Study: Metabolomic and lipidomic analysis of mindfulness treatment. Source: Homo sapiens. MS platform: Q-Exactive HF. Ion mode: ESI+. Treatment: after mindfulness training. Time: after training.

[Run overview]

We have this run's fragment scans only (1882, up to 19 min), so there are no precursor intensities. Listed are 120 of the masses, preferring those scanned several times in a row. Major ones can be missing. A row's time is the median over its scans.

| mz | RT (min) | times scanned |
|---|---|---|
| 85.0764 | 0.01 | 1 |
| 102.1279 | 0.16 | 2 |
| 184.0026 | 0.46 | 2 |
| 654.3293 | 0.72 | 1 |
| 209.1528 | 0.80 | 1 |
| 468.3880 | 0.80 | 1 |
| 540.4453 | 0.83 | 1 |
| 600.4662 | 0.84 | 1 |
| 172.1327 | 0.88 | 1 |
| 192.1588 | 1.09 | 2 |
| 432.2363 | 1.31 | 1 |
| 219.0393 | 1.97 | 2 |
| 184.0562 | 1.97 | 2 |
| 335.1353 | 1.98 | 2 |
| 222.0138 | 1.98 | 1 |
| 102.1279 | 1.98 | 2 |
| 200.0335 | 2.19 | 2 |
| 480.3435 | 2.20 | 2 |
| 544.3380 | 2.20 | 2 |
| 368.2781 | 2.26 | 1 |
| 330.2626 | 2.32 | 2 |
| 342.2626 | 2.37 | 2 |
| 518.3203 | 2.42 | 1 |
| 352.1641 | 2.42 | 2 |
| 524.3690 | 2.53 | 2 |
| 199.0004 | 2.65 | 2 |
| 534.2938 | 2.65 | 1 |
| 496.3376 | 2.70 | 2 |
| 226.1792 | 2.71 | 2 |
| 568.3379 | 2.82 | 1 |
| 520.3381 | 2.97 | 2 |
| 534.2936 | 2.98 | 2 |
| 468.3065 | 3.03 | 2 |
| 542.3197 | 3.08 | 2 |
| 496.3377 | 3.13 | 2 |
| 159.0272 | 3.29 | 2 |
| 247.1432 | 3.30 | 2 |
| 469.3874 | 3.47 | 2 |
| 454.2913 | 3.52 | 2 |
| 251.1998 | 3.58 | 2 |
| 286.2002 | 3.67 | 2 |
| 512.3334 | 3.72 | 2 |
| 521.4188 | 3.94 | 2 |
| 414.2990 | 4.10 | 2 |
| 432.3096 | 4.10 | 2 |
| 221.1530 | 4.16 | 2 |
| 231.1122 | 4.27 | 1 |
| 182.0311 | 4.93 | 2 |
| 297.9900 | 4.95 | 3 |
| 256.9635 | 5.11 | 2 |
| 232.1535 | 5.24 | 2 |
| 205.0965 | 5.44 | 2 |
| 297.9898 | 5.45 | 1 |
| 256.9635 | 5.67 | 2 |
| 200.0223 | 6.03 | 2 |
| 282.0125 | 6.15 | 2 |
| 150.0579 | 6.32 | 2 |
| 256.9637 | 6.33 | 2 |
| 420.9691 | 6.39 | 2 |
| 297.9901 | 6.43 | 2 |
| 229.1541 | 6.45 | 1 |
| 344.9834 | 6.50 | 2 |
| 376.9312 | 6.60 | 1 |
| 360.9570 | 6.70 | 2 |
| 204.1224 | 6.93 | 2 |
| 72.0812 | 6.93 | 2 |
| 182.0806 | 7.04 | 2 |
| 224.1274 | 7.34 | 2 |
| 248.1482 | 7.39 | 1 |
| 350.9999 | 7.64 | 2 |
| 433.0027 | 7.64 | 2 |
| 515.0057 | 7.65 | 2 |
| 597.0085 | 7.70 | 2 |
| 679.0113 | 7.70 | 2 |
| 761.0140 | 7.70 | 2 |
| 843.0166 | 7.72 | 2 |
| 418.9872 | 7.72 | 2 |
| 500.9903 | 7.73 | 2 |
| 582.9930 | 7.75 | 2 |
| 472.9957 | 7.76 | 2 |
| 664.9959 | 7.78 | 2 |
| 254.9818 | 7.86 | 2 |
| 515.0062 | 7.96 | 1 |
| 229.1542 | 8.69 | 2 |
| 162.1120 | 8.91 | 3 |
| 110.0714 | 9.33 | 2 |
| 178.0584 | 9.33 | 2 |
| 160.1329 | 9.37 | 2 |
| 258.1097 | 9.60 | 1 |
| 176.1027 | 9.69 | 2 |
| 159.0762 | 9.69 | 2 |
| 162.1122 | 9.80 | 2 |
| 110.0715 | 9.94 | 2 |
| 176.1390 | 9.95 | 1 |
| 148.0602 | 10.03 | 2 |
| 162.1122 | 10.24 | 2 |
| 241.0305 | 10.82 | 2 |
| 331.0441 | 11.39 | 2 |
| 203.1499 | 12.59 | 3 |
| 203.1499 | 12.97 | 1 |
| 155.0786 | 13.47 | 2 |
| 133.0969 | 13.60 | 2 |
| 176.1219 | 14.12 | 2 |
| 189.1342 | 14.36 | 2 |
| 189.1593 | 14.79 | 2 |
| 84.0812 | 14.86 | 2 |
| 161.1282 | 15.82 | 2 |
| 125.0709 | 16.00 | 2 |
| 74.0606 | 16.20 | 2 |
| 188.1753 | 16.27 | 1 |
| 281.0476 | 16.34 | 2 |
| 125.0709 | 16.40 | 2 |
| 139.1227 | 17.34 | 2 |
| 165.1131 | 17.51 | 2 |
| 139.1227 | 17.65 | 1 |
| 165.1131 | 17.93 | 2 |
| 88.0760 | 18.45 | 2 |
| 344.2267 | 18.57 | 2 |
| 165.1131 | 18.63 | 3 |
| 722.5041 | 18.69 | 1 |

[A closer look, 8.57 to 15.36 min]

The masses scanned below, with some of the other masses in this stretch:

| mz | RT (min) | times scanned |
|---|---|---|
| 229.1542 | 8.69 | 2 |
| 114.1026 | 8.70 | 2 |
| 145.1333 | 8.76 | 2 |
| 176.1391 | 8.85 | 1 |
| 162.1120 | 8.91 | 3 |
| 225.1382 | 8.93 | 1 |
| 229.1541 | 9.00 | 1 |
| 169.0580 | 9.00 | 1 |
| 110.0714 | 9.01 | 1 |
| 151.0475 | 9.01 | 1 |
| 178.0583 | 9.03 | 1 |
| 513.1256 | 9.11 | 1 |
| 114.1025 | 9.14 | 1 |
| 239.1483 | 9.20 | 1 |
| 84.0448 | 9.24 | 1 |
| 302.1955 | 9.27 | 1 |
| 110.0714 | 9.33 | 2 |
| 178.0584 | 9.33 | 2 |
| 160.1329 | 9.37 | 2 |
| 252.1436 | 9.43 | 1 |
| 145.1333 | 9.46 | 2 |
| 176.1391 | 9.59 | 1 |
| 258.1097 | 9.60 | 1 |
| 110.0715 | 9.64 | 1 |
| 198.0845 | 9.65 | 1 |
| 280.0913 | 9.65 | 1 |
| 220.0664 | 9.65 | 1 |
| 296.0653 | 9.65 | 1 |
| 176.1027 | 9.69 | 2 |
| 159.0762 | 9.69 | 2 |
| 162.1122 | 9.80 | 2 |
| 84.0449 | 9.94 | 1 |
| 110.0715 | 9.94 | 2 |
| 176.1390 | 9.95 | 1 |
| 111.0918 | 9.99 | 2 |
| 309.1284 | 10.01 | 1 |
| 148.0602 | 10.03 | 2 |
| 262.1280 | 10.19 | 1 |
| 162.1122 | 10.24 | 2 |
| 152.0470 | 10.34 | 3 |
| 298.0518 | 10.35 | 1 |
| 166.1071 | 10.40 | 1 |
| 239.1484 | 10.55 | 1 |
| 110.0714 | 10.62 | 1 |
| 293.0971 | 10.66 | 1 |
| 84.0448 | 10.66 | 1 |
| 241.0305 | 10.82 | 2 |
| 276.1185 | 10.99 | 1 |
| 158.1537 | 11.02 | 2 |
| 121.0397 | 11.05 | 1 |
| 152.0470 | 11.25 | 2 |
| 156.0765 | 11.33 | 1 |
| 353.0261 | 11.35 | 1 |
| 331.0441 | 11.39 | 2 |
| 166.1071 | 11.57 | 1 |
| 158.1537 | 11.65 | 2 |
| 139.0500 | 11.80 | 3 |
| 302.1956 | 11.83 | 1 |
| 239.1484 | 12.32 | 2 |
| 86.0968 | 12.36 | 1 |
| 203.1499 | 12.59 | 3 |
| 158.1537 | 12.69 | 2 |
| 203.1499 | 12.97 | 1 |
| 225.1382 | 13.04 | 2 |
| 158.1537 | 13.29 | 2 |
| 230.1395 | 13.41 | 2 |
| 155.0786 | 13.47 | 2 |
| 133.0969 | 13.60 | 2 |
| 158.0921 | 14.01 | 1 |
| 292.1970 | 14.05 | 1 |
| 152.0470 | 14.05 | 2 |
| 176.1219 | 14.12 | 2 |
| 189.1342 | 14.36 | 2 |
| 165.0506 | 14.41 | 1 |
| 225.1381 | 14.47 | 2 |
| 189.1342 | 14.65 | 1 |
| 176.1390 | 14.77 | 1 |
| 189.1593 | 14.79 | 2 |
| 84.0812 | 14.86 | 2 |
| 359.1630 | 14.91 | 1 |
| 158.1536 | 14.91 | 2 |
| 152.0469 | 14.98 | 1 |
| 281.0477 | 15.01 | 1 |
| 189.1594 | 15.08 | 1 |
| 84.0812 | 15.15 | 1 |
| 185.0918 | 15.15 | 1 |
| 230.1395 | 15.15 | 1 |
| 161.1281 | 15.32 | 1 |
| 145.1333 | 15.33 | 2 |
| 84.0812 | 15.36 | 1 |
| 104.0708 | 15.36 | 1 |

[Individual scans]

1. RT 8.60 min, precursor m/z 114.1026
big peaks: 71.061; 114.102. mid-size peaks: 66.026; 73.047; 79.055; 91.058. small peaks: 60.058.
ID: Tentative composition C5H12N3+. Estimated probability 0.64.
Peaks:
- 114.102: precursor
- 71.061: C3H7N2+ (C2H5N lost)

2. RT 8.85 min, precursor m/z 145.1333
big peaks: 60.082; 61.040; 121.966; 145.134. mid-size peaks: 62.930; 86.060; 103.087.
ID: [M+H]+ of C7H16N2O; a weak lead is 1,3-Dipropan-2-ylurea, CC(C)NC(=O)NC(C)C or something close to it. Estimated probability 0.63. Likely class: Organic carbonic acids and derivatives.
Peaks:
- 145.134: precursor
- 103.087: C4H11N2O+ (C3H6 lost)
- 86.060: C4H8NO+ (C3H9N lost)
- 60.082: C3H10N+ (C4H7NO lost)
Possible structures for C7H16N2O [M+H]+ (probability):
- 1,3-Dipropan-2-ylurea, CC(C)NC(=O)NC(C)C, p=50%
- none of these, p=50%

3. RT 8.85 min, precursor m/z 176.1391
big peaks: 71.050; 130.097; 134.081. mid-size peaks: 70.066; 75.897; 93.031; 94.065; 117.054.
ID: Tentative composition C7H18N3O2+. Estimated probability 0.90.
Peaks:
- 130.097: C5H12N3O+ (C2H6O lost)
- 94.065: C6H8N+
- 71.050: C4H7O+
- 70.066: C4H8N+

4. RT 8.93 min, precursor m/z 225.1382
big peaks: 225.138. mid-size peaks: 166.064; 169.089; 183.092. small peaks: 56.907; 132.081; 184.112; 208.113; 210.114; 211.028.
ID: C15H17N2+; most likely C15H16N2 as [M+H]+. No structure assigned. Estimated probability 0.88.
Peaks:
- 225.138: precursor
- 208.113: C15H14N+ (NH3 lost)
- 184.112: C13H14N+ (C2H3N lost)
- 183.092: C12H11N2+ (C3H6 lost)
- 169.089: C12H11N+•
- 132.081: C9H10N+ (C6H7N lost)

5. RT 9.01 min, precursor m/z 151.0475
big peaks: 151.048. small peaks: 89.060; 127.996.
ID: Ion formula C5H8N2NaO2+; adduct and structure open. Another ion of the same compound would help confirm this.

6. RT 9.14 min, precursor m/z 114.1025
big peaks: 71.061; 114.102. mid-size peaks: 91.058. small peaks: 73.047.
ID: Tentative composition C5H12N3+. Estimated probability 0.64.
Peaks:
- 114.102: precursor
- 71.061: C3H7N2+ (C2H5N lost)

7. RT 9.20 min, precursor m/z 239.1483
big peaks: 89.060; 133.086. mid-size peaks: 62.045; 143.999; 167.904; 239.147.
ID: [M+H]+ of C10H22O6; best candidate, uncertain: pentaethylene glycol, OCCOCCOCCOCCOCCO. Estimated probability 0.65. Likely class: Organooxygen compounds.
Peaks:
- 239.147: precursor
- 133.086: C6H13O3+
- 89.060: C4H9O2+
Possible structures for C10H22O6 [M+H]+ (probability):
- pentaethylene glycol, OCCOCCOCCOCCOCCO, p=65%
- none of these, p=35%

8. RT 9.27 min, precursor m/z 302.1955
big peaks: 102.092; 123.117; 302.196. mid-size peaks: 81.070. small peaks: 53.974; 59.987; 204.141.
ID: [M+H]+ of C15H27NO5; a weak lead is CC1(C)CC(OC(=O)CCC(=O)O)CC(C)(C)N1CCO or something close to it. Estimated probability 0.52.
Peaks:
- 302.196: precursor
- 123.117: C9H15+
- 102.092: C5H12NO+
- 81.070: C6H9+
Possible structures for C15H27NO5 [M+H]+ (probability):
- CC1(C)CC(OC(=O)CCC(=O)O)CC(C)(C)N1CCO, p=38%
- CC1(C)CC(O)CC(C)(C)N1CCOC(=O)CCC(=O)O, p=5%
- CCON1C(C)(C)CC(OC(=O)CCC(=O)O)CC1(C)C, p=4%
- CC(O)N1C(C)(C)CC(OC(=O)CCC(=O)O)CC1(C)C, p=3%
- none of these, p=50%

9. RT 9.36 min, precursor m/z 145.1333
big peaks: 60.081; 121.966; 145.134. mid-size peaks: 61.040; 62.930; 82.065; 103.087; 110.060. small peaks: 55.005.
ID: [M+H]+ of C7H16N2O; a weak lead is 1,3-Dipropan-2-ylurea, CC(C)NC(=O)NC(C)C or something close to it. Estimated probability 0.63. Likely class: Organic carbonic acids and derivatives.
Peaks:
- 145.134: precursor
- 103.087: C4H11N2O+ (C3H6 lost)
- 82.065: C5H8N+
- 60.081: C3H10N+ (C4H7NO lost)
Possible structures for C7H16N2O [M+H]+ (probability):
- 1,3-Dipropan-2-ylurea, CC(C)NC(=O)NC(C)C, p=50%
- none of these, p=50%

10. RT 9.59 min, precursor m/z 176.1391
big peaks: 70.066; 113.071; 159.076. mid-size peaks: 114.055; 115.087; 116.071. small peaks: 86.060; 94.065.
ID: Fragments with one fitting formula: 116.071 C5H10NO2+, 115.087 C5H11N2O+, 70.066 C4H8N+. Often a marker: 70.066 (proline immonium); isomers are possible.

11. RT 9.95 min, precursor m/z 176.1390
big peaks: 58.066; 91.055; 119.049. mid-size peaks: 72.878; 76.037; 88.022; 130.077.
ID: Fragments with one fitting formula: 58.066 C3H8N+.

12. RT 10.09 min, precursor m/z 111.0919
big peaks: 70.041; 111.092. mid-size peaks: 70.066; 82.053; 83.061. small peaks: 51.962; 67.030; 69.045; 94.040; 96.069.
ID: Tentative composition C6H11N2+. Estimated probability 0.80.
Peaks:
- 111.092: precursor
- 83.061: C4H7N2+ (C2H4 lost)
- 70.066: C4H8N+ (C2H3N lost)
- 69.045: C3H5N2+ (C3H6 lost)
- 67.030: C3H3N2+ (C3H8 lost)

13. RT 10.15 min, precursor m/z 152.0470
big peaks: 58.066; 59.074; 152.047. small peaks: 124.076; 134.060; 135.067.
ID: Fragments with one fitting formula: 58.066 C3H8N+. Ranked ion formulas (unconfirmed): C4H11NO3P+ 0.10.

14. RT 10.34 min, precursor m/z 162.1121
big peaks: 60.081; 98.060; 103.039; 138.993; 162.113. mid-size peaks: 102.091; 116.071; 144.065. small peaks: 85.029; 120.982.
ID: Ion formula C7H16NO3+; adduct and structure open. Estimated probability 0.99.
Peaks:
- 162.113: precursor
- 116.071: C5H10NO2+ (C2H6O lost)
- 103.039: C4H7O3+ (C3H9N lost)
- 102.091: C5H12NO+ (C2H4O2 lost)
- 98.060: C5H8NO+
- 85.029: C4H5O2+
- 60.081: C3H10N+

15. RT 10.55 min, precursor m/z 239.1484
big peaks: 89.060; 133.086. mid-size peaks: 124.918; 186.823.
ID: [M+H]+ of C10H22O6; best candidate, uncertain: pentaethylene glycol, OCCOCCOCCOCCOCCO. Estimated probability 0.63.
Peaks:
- 133.086: C6H13O3+
- 89.060: C4H9O2+
Possible structures for C10H22O6 [M+H]+ (probability):
- pentaethylene glycol, OCCOCCOCCOCCOCCO, p=63%
- none of these, p=37%

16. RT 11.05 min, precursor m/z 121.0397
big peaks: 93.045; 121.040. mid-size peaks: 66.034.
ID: C6H5N2O+; most likely C6H4N2O as [M+H]+. No structure assigned. Estimated probability 0.72.
Peaks:
- 121.040: precursor
- 93.045: C5H5N2+ (CO lost)
- 66.034: C4H4N+ (C2HNO lost)

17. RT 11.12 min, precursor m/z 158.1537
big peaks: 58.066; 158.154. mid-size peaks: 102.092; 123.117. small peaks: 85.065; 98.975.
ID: Likely 2,2,6,6-Tetramethyl-4-piperidinol, CC1(C)CC(O)CC(C)(C)N1 (C9H19NO, [M+H]+). Estimated probability 0.76.
Peaks:
- 158.154: precursor
- 123.117: C9H15+ (H2O + NH3 lost)
- 102.092: C5H12NO+ (C4H8 lost)
- 85.065: C5H9O+ (C4H11N lost)
- 58.066: C3H8N+
Possible structures for C9H19NO [M+H]+ (probability):
- 2,2,6,6-Tetramethyl-4-piperidinol, CC1(C)CC(O)CC(C)(C)N1, p=76%
- none of these, p=24%

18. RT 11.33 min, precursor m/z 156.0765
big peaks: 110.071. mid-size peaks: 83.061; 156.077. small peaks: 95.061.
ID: Likely histidine, NC(Cc1c[nH]cn1)C(=O)O or a close isomer (C6H9N3O2, [M+H]+). Estimated probability 0.77. Likely class: Carboxylic acids and derivatives.
Peaks:
- 156.077: precursor
- 110.071: C5H8N3+ (CH2O2 lost)
- 95.061: C5H7N2+ (CH3NO2 lost)
- 83.061: C4H7N2+ (C2H3NO2 lost)
Possible structures for C6H9N3O2 [M+H]+ (probability):
- histidine, NC(Cc1c[nH]cn1)C(=O)O, p=45%
- none of these, p=55%

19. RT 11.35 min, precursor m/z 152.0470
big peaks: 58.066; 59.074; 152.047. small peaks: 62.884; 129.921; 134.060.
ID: Fragments with one fitting formula: 58.066 C3H8N+. Ranked ion formulas (unconfirmed): C4H11NO3P+ 0.11.

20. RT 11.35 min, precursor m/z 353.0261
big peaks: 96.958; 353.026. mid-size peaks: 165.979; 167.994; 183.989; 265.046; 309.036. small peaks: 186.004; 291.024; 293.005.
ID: Probably not a sample metabolite as such: calcium adduct ion, CaC13H12N3O5Na+. Estimated probability 0.70.

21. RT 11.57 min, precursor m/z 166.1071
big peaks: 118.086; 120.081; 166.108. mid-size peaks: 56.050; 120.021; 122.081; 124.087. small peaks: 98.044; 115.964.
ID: Tentative composition C6H16NO4+. The call may need more than this one scan. Estimated probability 0.75.
Peaks:
- 166.108: precursor
- 122.081: C4H12NO3+ (C2H4O lost)
- 118.086: C5H12NO2+ (CH4O2 lost)
- 56.050: C3H6N+

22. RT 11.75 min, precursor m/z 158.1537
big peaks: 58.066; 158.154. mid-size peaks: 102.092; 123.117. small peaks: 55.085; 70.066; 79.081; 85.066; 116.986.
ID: [M+H]+ of C9H19NO; best candidate, uncertain: 2,2,6,6-Tetramethyl-4-piperidinol, CC1(C)CC(O)CC(C)(C)N1. Estimated probability 0.69.
Peaks:
- 158.154: precursor
- 123.117: C9H15+ (H2O + NH3 lost)
- 102.092: C5H12NO+ (C4H8 lost)
- 85.066: C5H9O+ (C4H11N lost)
- 70.066: C4H8N+ (C5H12O lost)
- 58.066: C3H8N+
Possible structures for C9H19NO [M+H]+ (probability):
- 2,2,6,6-Tetramethyl-4-piperidinol, CC1(C)CC(O)CC(C)(C)N1, p=69%
- none of these, p=31%

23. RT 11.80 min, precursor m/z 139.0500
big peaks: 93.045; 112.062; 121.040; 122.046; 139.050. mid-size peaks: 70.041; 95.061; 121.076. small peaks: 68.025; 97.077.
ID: [M+H]+ of C6H6N2O2; best candidate, uncertain: Urocanic acid, O=C(O)C=Cc1cnc[nH]1. Estimated probability 0.65.
Peaks:
- 139.050: precursor
- 121.040: C6H5N2O+ (H2O lost)
- 95.061: C5H7N2+ (CO2 lost)
- 93.045: C5H5N2+ (CH2O2 lost)
Possible structures for C6H6N2O2 [M+H]+ (probability):
- Urocanic acid, O=C(O)C=Cc1cnc[nH]1, p=65%
- none of these, p=35%

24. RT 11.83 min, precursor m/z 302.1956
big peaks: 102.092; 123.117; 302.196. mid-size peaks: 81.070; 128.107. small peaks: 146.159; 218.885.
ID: [M+H]+ of C15H27NO5; a weak lead is CC1(C)CC(OC(=O)CCC(=O)O)CC(C)(C)N1CCO or something close to it. Estimated probability 0.52.
Peaks:
- 302.196: precursor
- 128.107: C7H14NO+
- 123.117: C9H15+
- 102.092: C5H12NO+
- 81.070: C6H9+
Possible structures for C15H27NO5 [M+H]+ (probability):
- CC1(C)CC(OC(=O)CCC(=O)O)CC(C)(C)N1CCO, p=38%
- CC1(C)CC(O)CC(C)(C)N1CCOC(=O)CCC(=O)O, p=5%
- CCON1C(C)(C)CC(OC(=O)CCC(=O)O)CC1(C)C, p=4%
- CC(O)N1C(C)(C)CC(OC(=O)CCC(=O)O)CC1(C)C, p=3%
- none of these, p=50%

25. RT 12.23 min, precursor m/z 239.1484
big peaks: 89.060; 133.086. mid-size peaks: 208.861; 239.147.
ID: [M+H]+ of C10H22O6; best candidate, uncertain: pentaethylene glycol, OCCOCCOCCOCCOCCO. Estimated probability 0.52.
Peaks:
- 239.147: precursor
- 133.086: C6H13O3+
- 89.060: C4H9O2+
Possible structures for C10H22O6 [M+H]+ (probability):
- pentaethylene glycol, OCCOCCOCCOCCOCCO, p=52%
- COCC(O)COCCOCCOCCO, p=4%
- 4-[2-[2-(2-hydroxyethoxy)ethoxy]ethoxy]butane-1,3-diol, OCCOCCOCCOCC(O)CCO, p=4%
- none of these, p=40%

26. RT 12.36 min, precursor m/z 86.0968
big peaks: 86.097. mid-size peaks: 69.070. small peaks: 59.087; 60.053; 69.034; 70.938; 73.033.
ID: Losses from the precursor: NH3 to 69.070, HCN to 59.087. Fragments with one fitting formula: 69.070 C5H9+.

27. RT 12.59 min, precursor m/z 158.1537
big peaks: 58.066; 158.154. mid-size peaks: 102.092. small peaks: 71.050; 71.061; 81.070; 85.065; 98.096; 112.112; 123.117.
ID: [M+H]+ of C9H19NO; best candidate, uncertain: 2,2,6,6-Tetramethyl-4-piperidinol, CC1(C)CC(O)CC(C)(C)N1. Estimated probability 0.66.
Peaks:
- 158.154: precursor
- 123.117: C9H15+ (H2O + NH3 lost)
- 112.112: C7H14N+ (C2H6O lost)
- 102.092: C5H12NO+ (C4H8 lost)
- 98.096: C6H12N+ (C3H8O lost)
- 85.065: C5H9O+ (C4H11N lost)
- 81.070: C6H9+
- 71.050: C4H7O+ (C5H13N lost)
- 58.066: C3H8N+
Possible structures for C9H19NO [M+H]+ (probability):
- 2,2,6,6-Tetramethyl-4-piperidinol, CC1(C)CC(O)CC(C)(C)N1, p=66%
- none of these, p=34%

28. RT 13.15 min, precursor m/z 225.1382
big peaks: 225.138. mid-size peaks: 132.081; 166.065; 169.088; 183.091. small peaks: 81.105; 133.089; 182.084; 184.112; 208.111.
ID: Tentative composition C15H17N2+. The call may need more than this one scan. Estimated probability 0.82.
Peaks:
- 225.138: precursor
- 184.112: C13H14N+ (C2H3N lost)
- 183.091: C12H11N2+ (C3H6 lost)
- 182.084: C12H10N2+•
- 169.088: C12H11N+•
- 166.065: C12H8N+ (C3H9N lost)
- 132.081: C9H10N+ (C6H7N lost)

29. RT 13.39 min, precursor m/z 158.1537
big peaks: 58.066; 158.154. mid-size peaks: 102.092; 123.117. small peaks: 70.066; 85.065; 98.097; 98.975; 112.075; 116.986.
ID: [M+H]+ of C9H19NO; best candidate, uncertain: 2,2,6,6-Tetramethyl-4-piperidinol, CC1(C)CC(O)CC(C)(C)N1. Estimated probability 0.69.
Peaks:
- 158.154: precursor
- 123.117: C9H15+ (H2O + NH3 lost)
- 102.092: C5H12NO+ (C4H8 lost)
- 98.097: C6H12N+ (C3H8O lost)
- 85.065: C5H9O+ (C4H11N lost)
- 70.066: C4H8N+ (C5H12O lost)
- 58.066: C3H8N+
Possible structures for C9H19NO [M+H]+ (probability):
- 2,2,6,6-Tetramethyl-4-piperidinol, CC1(C)CC(O)CC(C)(C)N1, p=69%
- none of these, p=31%

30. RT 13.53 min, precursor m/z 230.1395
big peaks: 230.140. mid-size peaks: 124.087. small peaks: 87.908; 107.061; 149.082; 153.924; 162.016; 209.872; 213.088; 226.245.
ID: Tentative composition C12H16N5+. The call may need more than this one scan. Estimated probability 0.68.
Peaks:
- 230.140: precursor
- 149.082: C7H9N4+ (C5H7N lost)
- 124.087: C6H10N3+
- 107.061: C6H7N2+

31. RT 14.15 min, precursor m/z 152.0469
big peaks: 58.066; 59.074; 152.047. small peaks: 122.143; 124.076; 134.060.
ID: Fragments with one fitting formula: 58.066 C3H8N+. Ranked ion formulas (unconfirmed): C4H11NO3P+ 0.14.

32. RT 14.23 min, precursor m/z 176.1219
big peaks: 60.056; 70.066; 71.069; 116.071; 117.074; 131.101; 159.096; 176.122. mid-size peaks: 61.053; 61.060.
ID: Ion formula C6H15N4O2+; adduct and structure open. The selected precursor is its M+1 isotope peak.

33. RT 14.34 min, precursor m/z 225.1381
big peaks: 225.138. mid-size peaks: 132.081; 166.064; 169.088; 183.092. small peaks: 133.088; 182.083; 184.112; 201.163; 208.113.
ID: C15H17N2+; most likely C15H16N2 as [M+H]+. No structure assigned. Estimated probability 0.88.
Peaks:
- 225.138: precursor
- 208.113: C15H14N+ (NH3 lost)
- 184.112: C13H14N+ (C2H3N lost)
- 183.092: C12H11N2+ (C3H6 lost)
- 169.088: C12H11N+•
- 132.081: C9H10N+ (C6H7N lost)

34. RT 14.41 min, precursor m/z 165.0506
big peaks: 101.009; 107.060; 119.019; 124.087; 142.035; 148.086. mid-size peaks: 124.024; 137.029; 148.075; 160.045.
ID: Probably not a sample metabolite as such: magnesium adduct ion, MgC6H9N2O2+. Estimated probability 0.51.

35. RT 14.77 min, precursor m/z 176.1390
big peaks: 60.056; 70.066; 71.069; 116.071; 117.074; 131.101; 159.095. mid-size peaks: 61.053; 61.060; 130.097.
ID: Fragments with one fitting formula: 130.097 C5H12N3O+, 116.071 C5H10NO2+, 70.066 C4H8N+. Often a marker: 70.066 (proline immonium); isomers are possible.

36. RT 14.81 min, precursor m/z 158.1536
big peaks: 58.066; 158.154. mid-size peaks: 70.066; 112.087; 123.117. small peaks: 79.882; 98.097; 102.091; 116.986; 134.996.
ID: [M+H]+ of C9H19NO; best candidate, uncertain: 2,2,6,6-Tetramethyl-4-piperidinol, CC1(C)CC(O)CC(C)(C)N1. Estimated probability 0.69.
Peaks:
- 158.154: precursor
- 123.117: C9H15+ (H2O + NH3 lost)
- 102.091: C5H12NO+ (C4H8 lost)
- 98.097: C6H12N+ (C3H8O lost)
- 70.066: C4H8N+ (C5H12O lost)
- 58.066: C3H8N+
Possible structures for C9H19NO [M+H]+ (probability):
- 2,2,6,6-Tetramethyl-4-piperidinol, CC1(C)CC(O)CC(C)(C)N1, p=69%
- none of these, p=31%

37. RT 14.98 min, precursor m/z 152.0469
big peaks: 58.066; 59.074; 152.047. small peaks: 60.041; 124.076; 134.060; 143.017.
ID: Fragments with one fitting formula: 58.066 C3H8N+. Ranked ion formulas (unconfirmed): C4H11NO3P+ 0.16.

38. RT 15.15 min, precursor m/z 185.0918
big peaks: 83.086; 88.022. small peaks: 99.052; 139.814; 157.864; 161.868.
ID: Tentative composition C8H13N2O3+. Some main peaks are unassigned, so the spectrum may be mixed.

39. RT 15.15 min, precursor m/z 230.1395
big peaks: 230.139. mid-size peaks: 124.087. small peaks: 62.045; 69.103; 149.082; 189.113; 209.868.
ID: Ion formula C12H16N5+; adduct and structure open. Estimated probability 0.97. Likely class: Diazines. A better scan would help confirm this.
Peaks:
- 230.139: precursor
- 189.113: C10H13N4+ (C2H3N lost)
- 149.082: C7H9N4+ (C5H7N lost)
- 124.087: C6H10N3+

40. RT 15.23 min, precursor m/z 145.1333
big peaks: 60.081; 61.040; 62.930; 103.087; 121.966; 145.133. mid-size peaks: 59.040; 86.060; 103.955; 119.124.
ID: [M+H]+ of C7H16N2O; a weak lead is 1,3-Dipropan-2-ylurea, CC(C)NC(=O)NC(C)C or something close to it. Estimated probability 0.63. Likely class: Organic carbonic acids and derivatives.
Peaks:
- 145.133: precursor
- 103.087: C4H11N2O+ (C3H6 lost)
- 86.060: C4H8NO+ (C3H9N lost)
- 60.081: C3H10N+ (C4H7NO lost)
Possible structures for C7H16N2O [M+H]+ (probability):
- 1,3-Dipropan-2-ylurea, CC(C)NC(=O)NC(C)C, p=50%
- none of these, p=50%

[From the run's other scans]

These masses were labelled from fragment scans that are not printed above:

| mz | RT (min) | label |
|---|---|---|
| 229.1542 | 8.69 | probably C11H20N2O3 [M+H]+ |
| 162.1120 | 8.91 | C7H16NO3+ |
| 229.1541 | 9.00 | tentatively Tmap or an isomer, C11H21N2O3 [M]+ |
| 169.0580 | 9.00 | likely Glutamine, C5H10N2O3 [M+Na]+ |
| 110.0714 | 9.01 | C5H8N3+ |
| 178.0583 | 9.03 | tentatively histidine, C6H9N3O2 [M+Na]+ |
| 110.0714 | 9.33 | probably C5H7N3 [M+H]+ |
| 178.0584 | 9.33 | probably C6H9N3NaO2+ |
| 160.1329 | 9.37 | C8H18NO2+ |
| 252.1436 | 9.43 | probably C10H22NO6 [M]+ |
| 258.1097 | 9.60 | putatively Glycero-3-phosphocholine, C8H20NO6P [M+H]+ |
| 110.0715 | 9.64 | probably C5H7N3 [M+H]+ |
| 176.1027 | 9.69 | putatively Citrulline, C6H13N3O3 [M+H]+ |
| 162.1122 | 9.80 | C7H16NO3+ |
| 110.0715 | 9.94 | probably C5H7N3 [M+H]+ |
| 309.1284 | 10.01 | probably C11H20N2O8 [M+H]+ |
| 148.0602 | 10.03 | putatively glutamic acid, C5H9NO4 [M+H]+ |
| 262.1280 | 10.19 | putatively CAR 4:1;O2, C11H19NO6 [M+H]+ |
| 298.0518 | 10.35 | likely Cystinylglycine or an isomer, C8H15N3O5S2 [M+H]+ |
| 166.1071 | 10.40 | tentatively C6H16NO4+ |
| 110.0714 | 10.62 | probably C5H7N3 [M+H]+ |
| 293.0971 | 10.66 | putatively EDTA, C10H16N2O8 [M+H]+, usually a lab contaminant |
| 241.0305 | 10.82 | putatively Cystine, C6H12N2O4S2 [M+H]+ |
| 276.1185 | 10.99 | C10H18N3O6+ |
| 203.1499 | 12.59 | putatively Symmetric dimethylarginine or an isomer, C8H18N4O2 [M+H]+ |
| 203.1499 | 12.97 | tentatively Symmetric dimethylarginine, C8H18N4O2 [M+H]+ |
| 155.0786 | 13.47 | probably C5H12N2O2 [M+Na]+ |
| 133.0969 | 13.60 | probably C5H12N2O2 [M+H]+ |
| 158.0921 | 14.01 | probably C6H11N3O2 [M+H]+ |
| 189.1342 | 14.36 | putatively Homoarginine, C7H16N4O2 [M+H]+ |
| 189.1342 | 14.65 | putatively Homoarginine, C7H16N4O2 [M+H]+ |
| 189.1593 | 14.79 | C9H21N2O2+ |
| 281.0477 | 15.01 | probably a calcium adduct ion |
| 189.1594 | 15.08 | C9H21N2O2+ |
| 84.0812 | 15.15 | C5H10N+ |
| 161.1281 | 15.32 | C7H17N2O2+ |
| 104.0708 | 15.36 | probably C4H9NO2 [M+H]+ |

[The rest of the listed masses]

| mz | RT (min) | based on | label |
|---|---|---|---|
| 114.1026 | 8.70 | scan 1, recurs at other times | tentatively C5H12N3+ (perhaps background, or a peak's tail) |
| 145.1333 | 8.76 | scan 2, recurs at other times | tentatively 1,3-Dipropan-2-ylurea or an isomer, C7H16N2O [M+H]+, usually a lab contaminant (perhaps background, or a peak's tail) |
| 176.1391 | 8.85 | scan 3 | tentatively C7H18N3O2+ |
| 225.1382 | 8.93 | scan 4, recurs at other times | probably C15H16N2 [M+H]+ (perhaps background, or a peak's tail) |
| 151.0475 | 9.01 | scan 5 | probably C5H8N2NaO2+ |
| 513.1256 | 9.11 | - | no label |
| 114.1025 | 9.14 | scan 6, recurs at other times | tentatively C5H12N3+ (perhaps background, or a peak's tail) |
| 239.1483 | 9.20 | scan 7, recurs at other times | tentatively pentaethylene glycol, C10H22O6 [M+H]+, usually a lab contaminant (perhaps background, or a peak's tail) |
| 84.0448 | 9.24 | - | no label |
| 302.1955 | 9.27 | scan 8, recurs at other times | tentatively CC1(C)CC(OC(=O)CCC(=O)O)CC(C)(C)N1CCO or an isomer, C15H27NO5 [M+H]+, usually a lab contaminant (perhaps background, or a peak's tail) |
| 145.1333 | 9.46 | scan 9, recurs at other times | tentatively 1,3-Dipropan-2-ylurea or an isomer, C7H16N2O [M+H]+, usually a lab contaminant (perhaps background, or a peak's tail) |
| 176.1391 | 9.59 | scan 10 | no label |
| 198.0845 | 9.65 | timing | probably [M+Na]+ of the molecule that gives 176.1027 (putatively Citrulline) |
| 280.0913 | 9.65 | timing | probably [M+Na]+ of the molecule that gives 258.1097 (putatively Glycero-3-phosphocholine) |
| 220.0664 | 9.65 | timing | probably [M+2Na-H]+ of the molecule that gives 176.1027 (putatively Citrulline) |
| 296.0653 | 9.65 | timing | probably [M+K]+ of the molecule that gives 258.1097 (putatively Glycero-3-phosphocholine) |
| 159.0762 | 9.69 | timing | probably [M+H-NH3]+ of the molecule that gives 176.1027 (putatively Citrulline) |
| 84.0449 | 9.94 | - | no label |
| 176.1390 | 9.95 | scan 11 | no label |
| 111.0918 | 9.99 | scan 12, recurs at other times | tentatively C6H11N2+ (perhaps background, or a peak's tail) |
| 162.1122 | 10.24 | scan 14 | C7H16NO3+ |
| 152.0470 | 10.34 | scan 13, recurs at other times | no label (perhaps background, or a peak's tail) |
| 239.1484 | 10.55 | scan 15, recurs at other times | tentatively pentaethylene glycol, C10H22O6 [M+H]+, usually a lab contaminant (perhaps background, or a peak's tail) |
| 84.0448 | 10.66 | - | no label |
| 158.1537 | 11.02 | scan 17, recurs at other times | likely 2,2,6,6-Tetramethyl-4-piperidinol, C9H19NO [M+H]+, usually a lab contaminant (perhaps background, or a peak's tail) |
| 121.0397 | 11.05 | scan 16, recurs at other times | probably C6H4N2O [M+H]+ (perhaps background, or a peak's tail) |
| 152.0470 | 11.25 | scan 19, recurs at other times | no label (perhaps background, or a peak's tail) |
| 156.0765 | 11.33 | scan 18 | likely histidine or an isomer, C6H9N3O2 [M+H]+ |
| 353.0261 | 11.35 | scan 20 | probably a calcium adduct ion |
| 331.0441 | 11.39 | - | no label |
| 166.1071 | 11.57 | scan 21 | tentatively C6H16NO4+ |
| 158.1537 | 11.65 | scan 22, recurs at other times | tentatively 2,2,6,6-Tetramethyl-4-piperidinol, C9H19NO [M+H]+, usually a lab contaminant (perhaps background, or a peak's tail) |
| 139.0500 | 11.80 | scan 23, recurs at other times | tentatively Urocanic acid, C6H6N2O2 [M+H]+ (perhaps background, or a peak's tail) |
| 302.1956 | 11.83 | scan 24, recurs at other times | tentatively CC1(C)CC(OC(=O)CCC(=O)O)CC(C)(C)N1CCO or an isomer, C15H27NO5 [M+H]+, usually a lab contaminant (perhaps background, or a peak's tail) |
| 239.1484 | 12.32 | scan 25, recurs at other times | tentatively pentaethylene glycol, C10H22O6 [M+H]+, usually a lab contaminant (perhaps background, or a peak's tail) |
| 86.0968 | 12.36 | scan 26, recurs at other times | no label (perhaps background, or a peak's tail) |
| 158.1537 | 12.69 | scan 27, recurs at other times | tentatively 2,2,6,6-Tetramethyl-4-piperidinol, C9H19NO [M+H]+, usually a lab contaminant (perhaps background, or a peak's tail) |
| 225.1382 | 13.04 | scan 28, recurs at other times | tentatively C15H17N2+ (perhaps background, or a peak's tail) |
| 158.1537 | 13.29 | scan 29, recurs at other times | tentatively 2,2,6,6-Tetramethyl-4-piperidinol, C9H19NO [M+H]+, usually a lab contaminant (perhaps background, or a peak's tail) |
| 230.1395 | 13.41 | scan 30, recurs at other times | tentatively C12H16N5+ (perhaps background, or a peak's tail) |
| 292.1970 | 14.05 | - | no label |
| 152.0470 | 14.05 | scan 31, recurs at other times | no label (perhaps background, or a peak's tail) |
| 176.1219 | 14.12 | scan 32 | perhaps an isotope peak of C6H15N4O2+ |
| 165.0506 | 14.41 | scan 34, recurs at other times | probably a magnesium adduct ion (perhaps background, or a peak's tail) |
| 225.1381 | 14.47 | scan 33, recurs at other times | probably C15H16N2 [M+H]+ (perhaps background, or a peak's tail) |
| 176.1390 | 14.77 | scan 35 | no label |
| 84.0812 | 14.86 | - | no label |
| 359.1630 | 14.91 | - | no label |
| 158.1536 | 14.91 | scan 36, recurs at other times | tentatively 2,2,6,6-Tetramethyl-4-piperidinol, C9H19NO [M+H]+, usually a lab contaminant (perhaps background, or a peak's tail) |
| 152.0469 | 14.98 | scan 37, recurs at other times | no label (perhaps background, or a peak's tail) |
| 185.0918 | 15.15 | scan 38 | tentatively C8H13N2O3+ (the spectrum may be mixed) |
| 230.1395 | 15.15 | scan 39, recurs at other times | probably C12H16N5+ (perhaps background, or a peak's tail) |
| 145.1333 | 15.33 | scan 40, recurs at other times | tentatively 1,3-Dipropan-2-ylurea or an isomer, C7H16N2O [M+H]+, usually a lab contaminant (perhaps background, or a peak's tail) |
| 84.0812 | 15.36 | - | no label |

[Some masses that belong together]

- At 9.60 min, 3 masses probably come from one molecule, putatively Glycero-3-phosphocholine (C8H20NO6P): 258.1097 [M+H]+, 280.0913 [M+Na]+ and 296.0653 [M+K]+.
- At 9.69 min, 4 masses probably come from one molecule, putatively Citrulline (C6H13N3O3): 176.1027 [M+H]+, 198.0845 [M+Na]+, 220.0664 [M+2Na-H]+ and 159.0762 [M+H-NH3]+.